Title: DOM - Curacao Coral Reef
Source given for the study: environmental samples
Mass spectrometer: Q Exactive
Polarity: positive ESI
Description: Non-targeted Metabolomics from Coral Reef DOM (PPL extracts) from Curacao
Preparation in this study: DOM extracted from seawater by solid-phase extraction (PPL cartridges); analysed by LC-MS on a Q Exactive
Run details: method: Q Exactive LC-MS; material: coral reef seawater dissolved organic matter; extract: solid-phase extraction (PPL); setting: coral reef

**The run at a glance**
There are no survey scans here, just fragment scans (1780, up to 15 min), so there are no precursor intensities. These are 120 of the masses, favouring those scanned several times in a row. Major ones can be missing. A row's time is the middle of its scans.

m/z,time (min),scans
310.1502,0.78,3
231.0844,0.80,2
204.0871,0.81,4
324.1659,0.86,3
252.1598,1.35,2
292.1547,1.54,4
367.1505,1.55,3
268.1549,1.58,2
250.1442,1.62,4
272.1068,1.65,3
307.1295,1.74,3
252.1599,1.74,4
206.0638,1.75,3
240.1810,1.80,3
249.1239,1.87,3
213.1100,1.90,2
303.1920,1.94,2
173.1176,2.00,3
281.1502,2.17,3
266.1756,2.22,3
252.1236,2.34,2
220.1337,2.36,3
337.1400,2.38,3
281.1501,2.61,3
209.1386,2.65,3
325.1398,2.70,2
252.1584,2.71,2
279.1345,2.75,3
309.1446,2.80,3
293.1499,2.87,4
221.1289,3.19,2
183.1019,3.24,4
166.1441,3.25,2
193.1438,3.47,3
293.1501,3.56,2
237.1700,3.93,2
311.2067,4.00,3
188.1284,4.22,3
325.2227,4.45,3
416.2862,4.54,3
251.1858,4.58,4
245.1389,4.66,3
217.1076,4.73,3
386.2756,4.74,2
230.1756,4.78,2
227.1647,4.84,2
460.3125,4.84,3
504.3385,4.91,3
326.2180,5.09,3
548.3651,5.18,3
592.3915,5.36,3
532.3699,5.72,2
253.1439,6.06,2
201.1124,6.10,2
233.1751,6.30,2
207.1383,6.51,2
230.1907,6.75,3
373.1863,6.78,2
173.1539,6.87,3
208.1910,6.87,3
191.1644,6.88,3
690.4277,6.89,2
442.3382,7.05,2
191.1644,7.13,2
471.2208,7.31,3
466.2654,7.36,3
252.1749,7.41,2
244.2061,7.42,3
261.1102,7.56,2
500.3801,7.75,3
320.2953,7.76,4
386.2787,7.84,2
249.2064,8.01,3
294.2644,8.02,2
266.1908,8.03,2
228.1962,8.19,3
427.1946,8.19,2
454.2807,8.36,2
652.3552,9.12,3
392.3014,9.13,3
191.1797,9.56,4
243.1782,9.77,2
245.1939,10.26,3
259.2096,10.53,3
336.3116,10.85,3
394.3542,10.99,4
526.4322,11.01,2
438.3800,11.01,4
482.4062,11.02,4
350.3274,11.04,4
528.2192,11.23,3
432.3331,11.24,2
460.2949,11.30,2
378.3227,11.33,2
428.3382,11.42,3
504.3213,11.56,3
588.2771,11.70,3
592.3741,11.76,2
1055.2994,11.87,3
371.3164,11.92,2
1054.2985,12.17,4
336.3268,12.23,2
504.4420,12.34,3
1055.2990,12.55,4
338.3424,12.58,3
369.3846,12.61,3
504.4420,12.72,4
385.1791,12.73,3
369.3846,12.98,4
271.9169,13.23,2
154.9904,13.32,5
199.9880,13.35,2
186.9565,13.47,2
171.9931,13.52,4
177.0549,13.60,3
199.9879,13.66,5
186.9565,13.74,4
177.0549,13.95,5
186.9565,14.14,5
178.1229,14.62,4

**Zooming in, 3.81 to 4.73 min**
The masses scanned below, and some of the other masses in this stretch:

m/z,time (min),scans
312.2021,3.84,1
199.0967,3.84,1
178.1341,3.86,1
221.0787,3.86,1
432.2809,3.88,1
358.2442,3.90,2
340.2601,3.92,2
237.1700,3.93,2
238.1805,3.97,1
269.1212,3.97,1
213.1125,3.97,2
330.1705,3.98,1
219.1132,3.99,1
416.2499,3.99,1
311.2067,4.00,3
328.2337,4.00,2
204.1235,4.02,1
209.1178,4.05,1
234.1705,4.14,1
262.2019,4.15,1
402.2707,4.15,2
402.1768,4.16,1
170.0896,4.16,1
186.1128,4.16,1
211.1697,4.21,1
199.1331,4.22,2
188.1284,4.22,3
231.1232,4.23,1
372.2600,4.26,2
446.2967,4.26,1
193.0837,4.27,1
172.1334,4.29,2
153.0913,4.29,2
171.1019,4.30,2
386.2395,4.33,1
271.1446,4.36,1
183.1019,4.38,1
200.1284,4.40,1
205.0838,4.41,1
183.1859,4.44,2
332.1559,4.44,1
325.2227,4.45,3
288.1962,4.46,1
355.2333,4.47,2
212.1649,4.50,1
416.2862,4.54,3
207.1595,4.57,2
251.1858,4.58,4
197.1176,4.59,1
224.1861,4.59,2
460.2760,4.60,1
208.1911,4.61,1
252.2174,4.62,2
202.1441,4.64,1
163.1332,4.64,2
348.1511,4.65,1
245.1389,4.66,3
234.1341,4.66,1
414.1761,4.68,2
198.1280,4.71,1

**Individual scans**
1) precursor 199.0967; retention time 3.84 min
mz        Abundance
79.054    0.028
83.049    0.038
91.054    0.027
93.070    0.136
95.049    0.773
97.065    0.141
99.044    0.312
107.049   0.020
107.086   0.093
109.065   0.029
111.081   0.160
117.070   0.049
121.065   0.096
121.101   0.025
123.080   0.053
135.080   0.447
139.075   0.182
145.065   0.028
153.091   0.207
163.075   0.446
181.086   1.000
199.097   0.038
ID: Level 3: related to the [M+H]+ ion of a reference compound, CC=CC(CC(=O)O)CC(=O)O, with +C2H2 (+26.0157 Da). That gives C10H14O4 ([M+H]+). The formula is firmer than the structure.
Assigned peaks:
- m/z 79.054 C6H7+ (C4H8O4 lost)
- m/z 91.054 C7H7+ (C3H8O4 lost)
- m/z 95.049 C6H7O+ (C4H8O3 lost)
- m/z 107.049 C7H7O+ (C3H8O3 lost)
- m/z 107.086 C8H11+ (C2H4O4 lost)
- m/z 109.065 C7H9O+ (C3H6O3 lost)
- m/z 111.081 C7H11O+ (C3H4O3 lost)
- m/z 117.070 C9H9+
- m/z 121.065 C8H9O+ (C2H6O3 lost)
- m/z 135.080 C9H11O+ (CH2O2 + H2O lost)
- m/z 139.075 C8H11O2+ (C2H4O2 lost)
- m/z 153.091 C9H13O2+ (CH2O2 lost)
- m/z 163.075 C10H11O2+ (2 H2O lost)
- m/z 181.086 C10H13O3+ (H2O lost)
- m/z 199.097 C10H15O4+ precursor

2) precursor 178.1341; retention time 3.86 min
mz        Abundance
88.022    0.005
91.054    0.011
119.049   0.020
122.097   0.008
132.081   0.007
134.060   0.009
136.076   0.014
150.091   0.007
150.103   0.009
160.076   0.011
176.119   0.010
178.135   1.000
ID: Best ion formula, uncertain: C10H16N3+. The call may need more than this one scan.

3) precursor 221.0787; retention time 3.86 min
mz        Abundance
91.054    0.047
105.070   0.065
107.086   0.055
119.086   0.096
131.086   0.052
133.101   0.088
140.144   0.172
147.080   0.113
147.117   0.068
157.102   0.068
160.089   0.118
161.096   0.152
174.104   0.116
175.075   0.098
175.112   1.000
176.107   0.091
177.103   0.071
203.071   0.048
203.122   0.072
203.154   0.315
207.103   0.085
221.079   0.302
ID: Appears at about the same time as scan 1, and the two masses fit one molecule, C10H14O4, as [M+H]+ there and [M+Na]+ here. That would make the ion C10H14NaO4+.

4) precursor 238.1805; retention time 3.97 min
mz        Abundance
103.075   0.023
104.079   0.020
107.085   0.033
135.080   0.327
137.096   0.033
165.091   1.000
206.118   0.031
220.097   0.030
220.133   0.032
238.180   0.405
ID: Composition C14H24NO2+; not identified further.
Assigned peaks:
- m/z 135.080 C9H11O+ (C5H13NO lost)
- m/z 165.091 C10H13O2+ (C4H11N lost)
- m/z 238.180 C14H24NO2+ precursor

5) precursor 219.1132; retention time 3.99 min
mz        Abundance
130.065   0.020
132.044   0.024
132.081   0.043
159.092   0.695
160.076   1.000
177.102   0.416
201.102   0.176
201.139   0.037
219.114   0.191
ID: Likely formula C12H14N2O2 ([M+H]+, ion C12H15N2O2+). Class: Indoles and derivatives.
Assigned peaks:
- m/z 132.081 C9H10N+ (C3H5NO2 lost)
- m/z 159.092 C10H11N2+ (C2H4O2 lost)
- m/z 160.076 C10H10NO+ (C2H5NO lost)
- m/z 177.102 C10H13N2O+ (C2H2O lost)
- m/z 201.102 C12H13N2O+ (H2O lost)
- m/z 219.114 C12H15N2O2+ precursor
Possible structures for C12H14N2O2 [M+H]+ (probability):
- N-Acetylserotonin, CC(=O)NCCc1c[nH]c2ccc(O)cc12 (11%)
- 3a-acetoxyl-1,2,3,3a,8,8a-hexahydropyrrolo-[2,3-b]indol, CC(=O)OC12CCNC1Nc1ccccc12 (3%)
- something else (86%)

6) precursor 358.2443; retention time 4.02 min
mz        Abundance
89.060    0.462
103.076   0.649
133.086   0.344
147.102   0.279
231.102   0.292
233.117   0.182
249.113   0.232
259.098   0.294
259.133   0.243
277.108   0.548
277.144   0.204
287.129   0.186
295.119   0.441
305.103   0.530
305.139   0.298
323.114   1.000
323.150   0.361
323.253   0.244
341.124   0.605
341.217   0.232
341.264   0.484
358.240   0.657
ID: Composition C15H36NO8+; not identified further.

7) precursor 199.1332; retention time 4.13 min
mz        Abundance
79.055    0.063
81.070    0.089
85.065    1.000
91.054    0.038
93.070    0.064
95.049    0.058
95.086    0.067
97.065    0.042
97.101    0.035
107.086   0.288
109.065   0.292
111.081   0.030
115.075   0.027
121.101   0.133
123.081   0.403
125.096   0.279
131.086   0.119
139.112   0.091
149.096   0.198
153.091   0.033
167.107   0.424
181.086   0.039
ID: Level 3: related to the [M+H]+ ion of Methyl jasmonate, CCC=CCC1C(=O)CCC1CC(=O)OC, with -C2H2 (-26.0157 Da). Ion C11H19O3+, neutral C11H18O3. The scaffold is a hypothesis.
Assigned peaks:
- m/z 79.055 C6H7+ (C5H12O3 lost)
- m/z 81.070 C6H9+ (C5H10O3 lost)
- m/z 85.065 C5H9O+ (C6H10O2 lost)
- m/z 91.054 C7H7+
- m/z 93.070 C7H9+ (C4H10O3 lost)
- m/z 95.049 C6H7O+ (C5H12O2 lost)
- m/z 95.086 C7H11+ (C4H8O3 lost)
- m/z 97.065 C6H9O+ (C5H10O2 lost)
- m/z 97.101 C7H13+ (C4H6O3 lost)
- m/z 107.086 C8H11+ (C3H8O3 lost)
- m/z 109.065 C7H9O+ (C4H10O2 lost)
- m/z 111.081 C7H11O+ (C4H8O2 lost)
- m/z 121.101 C9H13+ (C2H6O3 lost)
- m/z 123.081 C8H11O+ (C3H8O2 lost)
- m/z 125.096 C8H13O+ (C3H6O2 lost)
- m/z 131.086 C10H11+
- m/z 139.112 C9H15O+ (C2H4O2 lost)
- m/z 149.096 C10H13O+
- m/z 167.107 C10H15O2+ (CH4O lost)

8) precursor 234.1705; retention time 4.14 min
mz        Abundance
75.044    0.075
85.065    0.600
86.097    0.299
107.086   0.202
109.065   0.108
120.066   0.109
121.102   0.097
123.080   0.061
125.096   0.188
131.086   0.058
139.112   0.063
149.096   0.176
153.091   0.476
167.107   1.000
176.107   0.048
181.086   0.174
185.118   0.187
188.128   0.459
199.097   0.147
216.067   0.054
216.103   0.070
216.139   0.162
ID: Composition C11H24NO4+; not identified further.
Assigned peaks:
- m/z 75.044 C3H7O2+ (C8H17NO2 lost)
- m/z 85.065 C5H9O+ (C6H15NO3 lost)
- m/z 107.086 C8H11+
- m/z 109.065 C7H9O+
- m/z 121.102 C9H13+
- m/z 123.080 C8H11O+
- m/z 125.096 C8H13O+
- m/z 131.086 C10H11+
- m/z 139.112 C9H15O+
- m/z 149.096 C10H13O+
- m/z 153.091 C9H13O2+
- m/z 167.107 C10H15O2+
- m/z 185.118 C10H17O3+
- m/z 188.128 C9H18NO3+ (C2H6O lost)

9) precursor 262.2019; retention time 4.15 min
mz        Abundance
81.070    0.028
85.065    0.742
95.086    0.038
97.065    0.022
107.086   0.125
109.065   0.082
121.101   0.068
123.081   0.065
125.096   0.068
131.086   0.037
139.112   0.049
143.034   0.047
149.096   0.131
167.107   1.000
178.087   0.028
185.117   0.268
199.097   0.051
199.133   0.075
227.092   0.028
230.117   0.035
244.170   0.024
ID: Likely formula C13H24O4 ([M+NH4]+, ion C13H28NO4+).
Assigned peaks:
- m/z 85.065 C5H9O+ (C8H19NO3 lost)
- m/z 107.086 C8H11+
- m/z 109.065 C7H9O+
- m/z 121.101 C9H13+
- m/z 123.081 C8H11O+
- m/z 125.096 C8H13O+
- m/z 139.112 C9H15O+
- m/z 149.096 C10H13O+
- m/z 167.107 C10H15O2+
- m/z 185.117 C10H17O3+
- m/z 199.133 C11H19O3+

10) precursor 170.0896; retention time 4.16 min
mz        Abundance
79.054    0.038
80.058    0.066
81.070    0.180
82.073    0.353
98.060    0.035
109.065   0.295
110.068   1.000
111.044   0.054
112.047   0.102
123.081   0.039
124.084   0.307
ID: Composition C9H13O3+; not identified further. What was isolated is the M+1 isotope of that ion.

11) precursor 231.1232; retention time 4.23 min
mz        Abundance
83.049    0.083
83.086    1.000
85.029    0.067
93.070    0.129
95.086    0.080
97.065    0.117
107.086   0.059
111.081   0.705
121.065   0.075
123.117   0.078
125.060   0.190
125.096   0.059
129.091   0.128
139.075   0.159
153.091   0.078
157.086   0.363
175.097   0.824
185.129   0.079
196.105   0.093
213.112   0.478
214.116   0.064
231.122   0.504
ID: Tentatively the lipid MG 8:1;O2 (C11H20O6, [M+H-H2O]+).
Assigned peaks:
- m/z 83.049 C5H7O+ (C6H12O4 lost)
- m/z 83.086 C6H11+ (C5H8O5 lost)
- m/z 85.029 C4H5O2+ (C7H14O3 lost)
- m/z 93.070 C7H9+ (C4H10O5 lost)
- m/z 95.086 C7H11+ (C4H8O5 lost)
- m/z 97.065 C6H9O+ (C5H10O4 lost)
- m/z 107.086 C8H11+ (C3H8O5 lost)
- m/z 111.081 C7H11O+ (C4H8O4 lost)
- m/z 121.065 C8H9O+
- m/z 123.117 C9H15+ (C2H4O5 lost)
- m/z 125.060 C7H9O2+ (C4H10O3 lost)
- m/z 125.096 C8H13O+ (C3H6O4 lost)
- m/z 129.091 C7H13O2+ (C4H6O3 lost)
- m/z 139.075 C8H11O2+ (C3H8O3 lost)
- m/z 153.091 C9H13O2+ (C2H6O3 lost)
- m/z 157.086 C8H13O3+ (C3H6O2 lost)
- m/z 175.097 C8H15O4+ (C3H4O lost)
- m/z 213.112 C11H17O4+ (H2O lost)
- m/z 231.122 C11H19O5+ precursor

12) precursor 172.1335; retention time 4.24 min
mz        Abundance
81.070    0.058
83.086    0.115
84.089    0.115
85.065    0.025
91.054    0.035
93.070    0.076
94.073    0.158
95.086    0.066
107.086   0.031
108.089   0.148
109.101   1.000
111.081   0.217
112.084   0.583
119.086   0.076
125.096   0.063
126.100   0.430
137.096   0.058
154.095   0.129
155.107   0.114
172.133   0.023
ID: Likely formula C9H14O2 ([M+NH4]+, ion C9H18NO2+).

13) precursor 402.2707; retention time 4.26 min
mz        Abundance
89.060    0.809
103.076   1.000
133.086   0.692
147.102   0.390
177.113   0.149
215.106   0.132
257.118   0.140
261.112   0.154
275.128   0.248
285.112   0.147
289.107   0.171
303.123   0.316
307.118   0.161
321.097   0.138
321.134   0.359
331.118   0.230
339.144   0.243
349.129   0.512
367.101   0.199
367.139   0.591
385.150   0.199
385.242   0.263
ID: [M+NH4]+ of C17H36O9; a weak lead is COCCOCCOCCOCCOCCOCCOCCOCCO or something close to it. Some main peaks are unassigned, so the spectrum may be mixed.

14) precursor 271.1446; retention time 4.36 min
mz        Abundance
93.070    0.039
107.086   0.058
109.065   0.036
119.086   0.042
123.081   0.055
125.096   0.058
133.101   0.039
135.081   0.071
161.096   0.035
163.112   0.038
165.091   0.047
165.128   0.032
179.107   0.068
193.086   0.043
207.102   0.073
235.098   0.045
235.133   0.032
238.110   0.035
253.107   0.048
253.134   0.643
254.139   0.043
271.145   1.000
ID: Likely formula C16H18N2O2 ([M+H]+, ion C16H19N2O2+).
Assigned peaks:
- m/z 93.070 C7H9+ (C9H10N2O2 lost)
- m/z 107.086 C8H11+ (C8H8N2O2 lost)
- m/z 109.065 C7H9O+ (C9H10N2O lost)
- m/z 119.086 C9H11+ (C7H8N2O2 lost)
- m/z 123.081 C8H11O+ (C8H8N2O lost)
- m/z 125.096 C8H13O+ (C8H6N2O lost)
- m/z 133.101 C10H13+ (C6H6N2O2 lost)
- m/z 135.081 C9H11O+ (C7H8N2O lost)
- m/z 161.096 C11H13O+ (C5H6N2O lost)
- m/z 163.112 C11H15O+ (C5H4N2O lost)
- m/z 165.091 C10H13O2+ (C6H6N2 lost)
- m/z 179.107 C11H15O2+ (C5H4N2 lost)
- m/z 253.134 C16H17N2O+ (H2O lost)
- m/z 271.145 C16H19N2O2+ precursor

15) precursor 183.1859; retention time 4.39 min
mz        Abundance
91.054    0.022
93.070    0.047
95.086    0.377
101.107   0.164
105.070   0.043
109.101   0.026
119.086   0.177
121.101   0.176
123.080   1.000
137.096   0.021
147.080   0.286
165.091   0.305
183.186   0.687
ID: Likely formula C11H22N2 ([M+H]+, ion C11H23N2+). Some main peaks are unassigned, so the spectrum may be mixed.

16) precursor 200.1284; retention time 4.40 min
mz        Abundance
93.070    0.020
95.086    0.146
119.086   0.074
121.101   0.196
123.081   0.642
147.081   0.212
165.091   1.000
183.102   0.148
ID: Composition C10H18NO3+; not identified further.
Assigned peaks:
- m/z 95.086 C7H11+ (C3H7NO3 lost)
- m/z 119.086 C9H11+
- m/z 121.101 C9H13+ (CH5NO3 lost)
- m/z 123.081 C8H11O+ (C2H7NO2 lost)
- m/z 147.081 C10H11O+ (2 H2O + NH3 lost)
- m/z 165.091 C10H13O2+ (H2O + NH3 lost)
- m/z 183.102 C10H15O3+ (NH3 lost)

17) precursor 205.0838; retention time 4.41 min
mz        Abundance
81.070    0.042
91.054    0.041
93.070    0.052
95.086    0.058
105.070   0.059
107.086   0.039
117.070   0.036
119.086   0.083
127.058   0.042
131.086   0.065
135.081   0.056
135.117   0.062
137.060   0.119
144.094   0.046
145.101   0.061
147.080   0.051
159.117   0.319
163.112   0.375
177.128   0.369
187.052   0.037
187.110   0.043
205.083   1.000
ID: Composition C10H14NaO3+; not identified further. Another ion of the same compound would help confirm this.

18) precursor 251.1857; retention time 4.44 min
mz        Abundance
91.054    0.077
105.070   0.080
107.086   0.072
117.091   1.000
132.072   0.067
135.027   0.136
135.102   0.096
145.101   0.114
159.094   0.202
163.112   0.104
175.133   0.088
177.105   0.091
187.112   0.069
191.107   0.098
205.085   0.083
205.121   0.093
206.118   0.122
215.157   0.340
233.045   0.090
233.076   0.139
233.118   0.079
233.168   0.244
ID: Best ion formula, uncertain: C12H27O5+.

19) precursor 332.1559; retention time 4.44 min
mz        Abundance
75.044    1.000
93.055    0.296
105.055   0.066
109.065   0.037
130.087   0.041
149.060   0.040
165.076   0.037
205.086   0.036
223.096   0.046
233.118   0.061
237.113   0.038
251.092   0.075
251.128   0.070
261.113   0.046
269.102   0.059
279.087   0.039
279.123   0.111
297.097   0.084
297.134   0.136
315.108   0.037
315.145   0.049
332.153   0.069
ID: Likely formula C11H22O10 ([M+NH4]+, ion C11H26NO10+).
Assigned peaks:
- m/z 75.044 C3H7O2+
- m/z 93.055 C3H9O3+
- m/z 105.055 C4H9O3+
- m/z 149.060 C9H9O2+
- m/z 332.153 C11H26NO10+ precursor

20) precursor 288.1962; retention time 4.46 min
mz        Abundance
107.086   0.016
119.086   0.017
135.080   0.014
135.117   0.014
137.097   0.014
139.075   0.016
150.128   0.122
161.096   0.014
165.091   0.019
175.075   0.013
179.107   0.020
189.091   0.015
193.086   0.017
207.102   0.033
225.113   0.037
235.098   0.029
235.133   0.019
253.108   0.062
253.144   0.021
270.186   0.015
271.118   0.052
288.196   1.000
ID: Composition C18H26NO2+; not identified further.
Assigned peaks:
- m/z 107.086 C8H11+ (C10H15NO2 lost)
- m/z 119.086 C9H11+ (C9H15NO2 lost)
- m/z 135.080 C9H11O+ (C9H15NO lost)
- m/z 135.117 C10H15+ (C8H11NO2 lost)
- m/z 137.097 C9H13O+ (C9H13NO lost)
- m/z 139.075 C8H11O2+ (C10H15N lost)
- m/z 150.128 C10H16N+ (C8H10O2 lost)
- m/z 161.096 C11H13O+ (C7H13NO lost)
- m/z 165.091 C10H13O2+ (C8H13N lost)
- m/z 175.075 C11H11O2+ (C7H15N lost)
- m/z 179.107 C11H15O2+ (C7H11N lost)
- m/z 189.091 C12H13O2+ (C6H13N lost)
- m/z 270.186 C18H24NO+ (H2O lost)
- m/z 288.196 C18H26NO2+ precursor

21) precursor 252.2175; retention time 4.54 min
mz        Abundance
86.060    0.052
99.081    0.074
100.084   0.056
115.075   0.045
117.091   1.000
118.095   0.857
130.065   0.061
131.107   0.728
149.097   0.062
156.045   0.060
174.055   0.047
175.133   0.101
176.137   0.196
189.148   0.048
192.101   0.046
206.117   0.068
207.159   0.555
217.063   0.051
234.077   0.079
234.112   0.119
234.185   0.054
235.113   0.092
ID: Likely formula C12H26O4 ([M+NH4]+, ion C12H30NO4+).
Assigned peaks:
- m/z 99.081 C6H11O+
- m/z 115.075 C6H11O2+
- m/z 117.091 C6H13O2+
- m/z 131.107 C7H15O2+
- m/z 175.133 C9H19O3+
- m/z 189.148 C10H21O3+
- m/z 207.159 C10H23O4+ (C2H7N lost)

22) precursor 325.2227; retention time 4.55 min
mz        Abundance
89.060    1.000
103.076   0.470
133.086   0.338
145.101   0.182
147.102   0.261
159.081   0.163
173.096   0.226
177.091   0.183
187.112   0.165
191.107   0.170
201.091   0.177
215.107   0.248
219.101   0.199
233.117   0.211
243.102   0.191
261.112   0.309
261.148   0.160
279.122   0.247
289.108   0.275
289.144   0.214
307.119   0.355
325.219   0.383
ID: Likely formula C15H32O7 ([M+H]+, ion C15H33O7+).

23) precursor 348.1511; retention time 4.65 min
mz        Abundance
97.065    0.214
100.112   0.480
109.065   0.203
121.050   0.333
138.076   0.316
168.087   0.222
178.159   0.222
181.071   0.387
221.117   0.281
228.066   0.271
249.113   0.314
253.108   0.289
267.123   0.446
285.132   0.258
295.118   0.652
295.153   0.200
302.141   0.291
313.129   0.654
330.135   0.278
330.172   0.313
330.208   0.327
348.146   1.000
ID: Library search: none. No confident formula. Mass differences fit C6H12O6 to 168.087. Low-mass fragments fit 121.050 C4H9O4+, 109.065 C7H9O+, 100.112 C6H14N+, 97.065 C6H9O+.

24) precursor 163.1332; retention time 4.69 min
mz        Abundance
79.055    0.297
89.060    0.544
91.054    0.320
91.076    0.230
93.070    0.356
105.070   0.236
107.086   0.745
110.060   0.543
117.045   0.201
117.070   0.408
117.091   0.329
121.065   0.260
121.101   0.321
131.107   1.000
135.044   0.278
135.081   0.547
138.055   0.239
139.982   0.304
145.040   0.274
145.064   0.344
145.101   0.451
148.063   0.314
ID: Best ion formula, uncertain: C8H19O3+. A better scan would help confirm this.

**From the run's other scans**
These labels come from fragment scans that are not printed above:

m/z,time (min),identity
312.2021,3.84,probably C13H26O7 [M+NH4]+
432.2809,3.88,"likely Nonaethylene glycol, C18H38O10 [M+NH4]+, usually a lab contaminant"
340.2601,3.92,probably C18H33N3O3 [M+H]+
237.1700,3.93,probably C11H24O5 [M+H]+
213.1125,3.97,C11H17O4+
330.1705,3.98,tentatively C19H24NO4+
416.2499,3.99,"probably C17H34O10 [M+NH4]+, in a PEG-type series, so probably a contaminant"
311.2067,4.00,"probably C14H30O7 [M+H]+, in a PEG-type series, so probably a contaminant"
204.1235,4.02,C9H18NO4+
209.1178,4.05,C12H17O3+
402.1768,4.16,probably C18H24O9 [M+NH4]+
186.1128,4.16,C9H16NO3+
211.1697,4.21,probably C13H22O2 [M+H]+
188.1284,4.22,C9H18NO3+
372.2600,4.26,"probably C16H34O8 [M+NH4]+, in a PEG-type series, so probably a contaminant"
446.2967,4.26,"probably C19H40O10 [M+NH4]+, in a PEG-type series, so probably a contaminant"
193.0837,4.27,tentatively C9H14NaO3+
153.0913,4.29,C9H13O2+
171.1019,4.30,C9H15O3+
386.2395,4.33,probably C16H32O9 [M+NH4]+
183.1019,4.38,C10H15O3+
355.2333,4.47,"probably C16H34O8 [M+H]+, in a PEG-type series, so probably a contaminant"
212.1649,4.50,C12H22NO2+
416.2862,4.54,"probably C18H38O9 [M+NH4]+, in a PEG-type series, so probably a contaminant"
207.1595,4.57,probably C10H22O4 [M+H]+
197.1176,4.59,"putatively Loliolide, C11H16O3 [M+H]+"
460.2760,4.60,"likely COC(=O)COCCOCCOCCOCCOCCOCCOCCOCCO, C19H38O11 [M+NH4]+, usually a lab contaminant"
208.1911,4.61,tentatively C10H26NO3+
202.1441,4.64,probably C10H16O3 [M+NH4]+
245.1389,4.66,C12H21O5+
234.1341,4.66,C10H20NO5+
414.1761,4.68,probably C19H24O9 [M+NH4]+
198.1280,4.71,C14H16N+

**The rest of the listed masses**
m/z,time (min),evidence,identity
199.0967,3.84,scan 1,probably C10H14O4 [M+H]+
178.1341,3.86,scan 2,tentatively C10H16N3+
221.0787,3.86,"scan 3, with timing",probably [M+Na]+ of the molecule that gives 199.0967 (C10H14O4)
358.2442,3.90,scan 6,"probably C15H36NO8+, in a PEG-type series, so probably a contaminant"
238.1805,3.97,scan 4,C14H24NO2+
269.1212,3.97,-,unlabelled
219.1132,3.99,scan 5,probably C12H14N2O2 [M+H]+
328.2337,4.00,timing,"probably [M+NH4]+ of the molecule that gives 311.2067 (C14H30O7), in a PEG-type series, so probably a contaminant"
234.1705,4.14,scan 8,C11H24NO4+
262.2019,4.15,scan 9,probably C13H24O4 [M+NH4]+
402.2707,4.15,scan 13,"tentatively COCCOCCOCCOCCOCCOCCOCCOCCO or an isomer, C17H36O9 [M+NH4]+ (the spectrum may be mixed), usually a lab contaminant"
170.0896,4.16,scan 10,perhaps an isotope peak of C9H13O3+
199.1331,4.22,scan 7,probably C11H18O3 [M+H]+
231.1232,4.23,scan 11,"tentatively MG 8:1;O2, C11H20O6 [M+H-H2O]+"
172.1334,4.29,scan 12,probably C9H14O2 [M+NH4]+
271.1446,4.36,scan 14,probably C16H18N2O2 [M+H]+
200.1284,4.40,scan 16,C10H18NO3+
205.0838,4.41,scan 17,probably C10H14NaO3+
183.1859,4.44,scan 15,probably C11H22N2 [M+H]+ (the spectrum may be mixed)
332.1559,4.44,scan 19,probably C11H22O10 [M+NH4]+
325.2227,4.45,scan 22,probably C15H32O7 [M+H]+
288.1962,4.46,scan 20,C18H26NO2+
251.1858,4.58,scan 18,tentatively C12H27O5+
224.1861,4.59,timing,probably [M+NH4]+ of the molecule that gives 207.1595 (C10H22O4)
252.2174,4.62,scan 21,probably C12H26O4 [M+NH4]+
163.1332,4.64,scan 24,tentatively C8H19O3+
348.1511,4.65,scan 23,unlabelled

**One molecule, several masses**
- At 3.84 min, 2 masses probably come from one molecule, C10H14O4: 199.0967 [M+H]+ and 221.0787 [M+Na]+.
- At 4.00 min, 2 masses probably come from one molecule, C14H30O7, in a PEG-type series, so probably a contaminant: 311.2067 [M+H]+ and 328.2337 [M+NH4]+.
- At 4.57 min, 2 masses probably come from one molecule, C10H22O4: 207.1595 [M+H]+ and 224.1861 [M+NH4]+.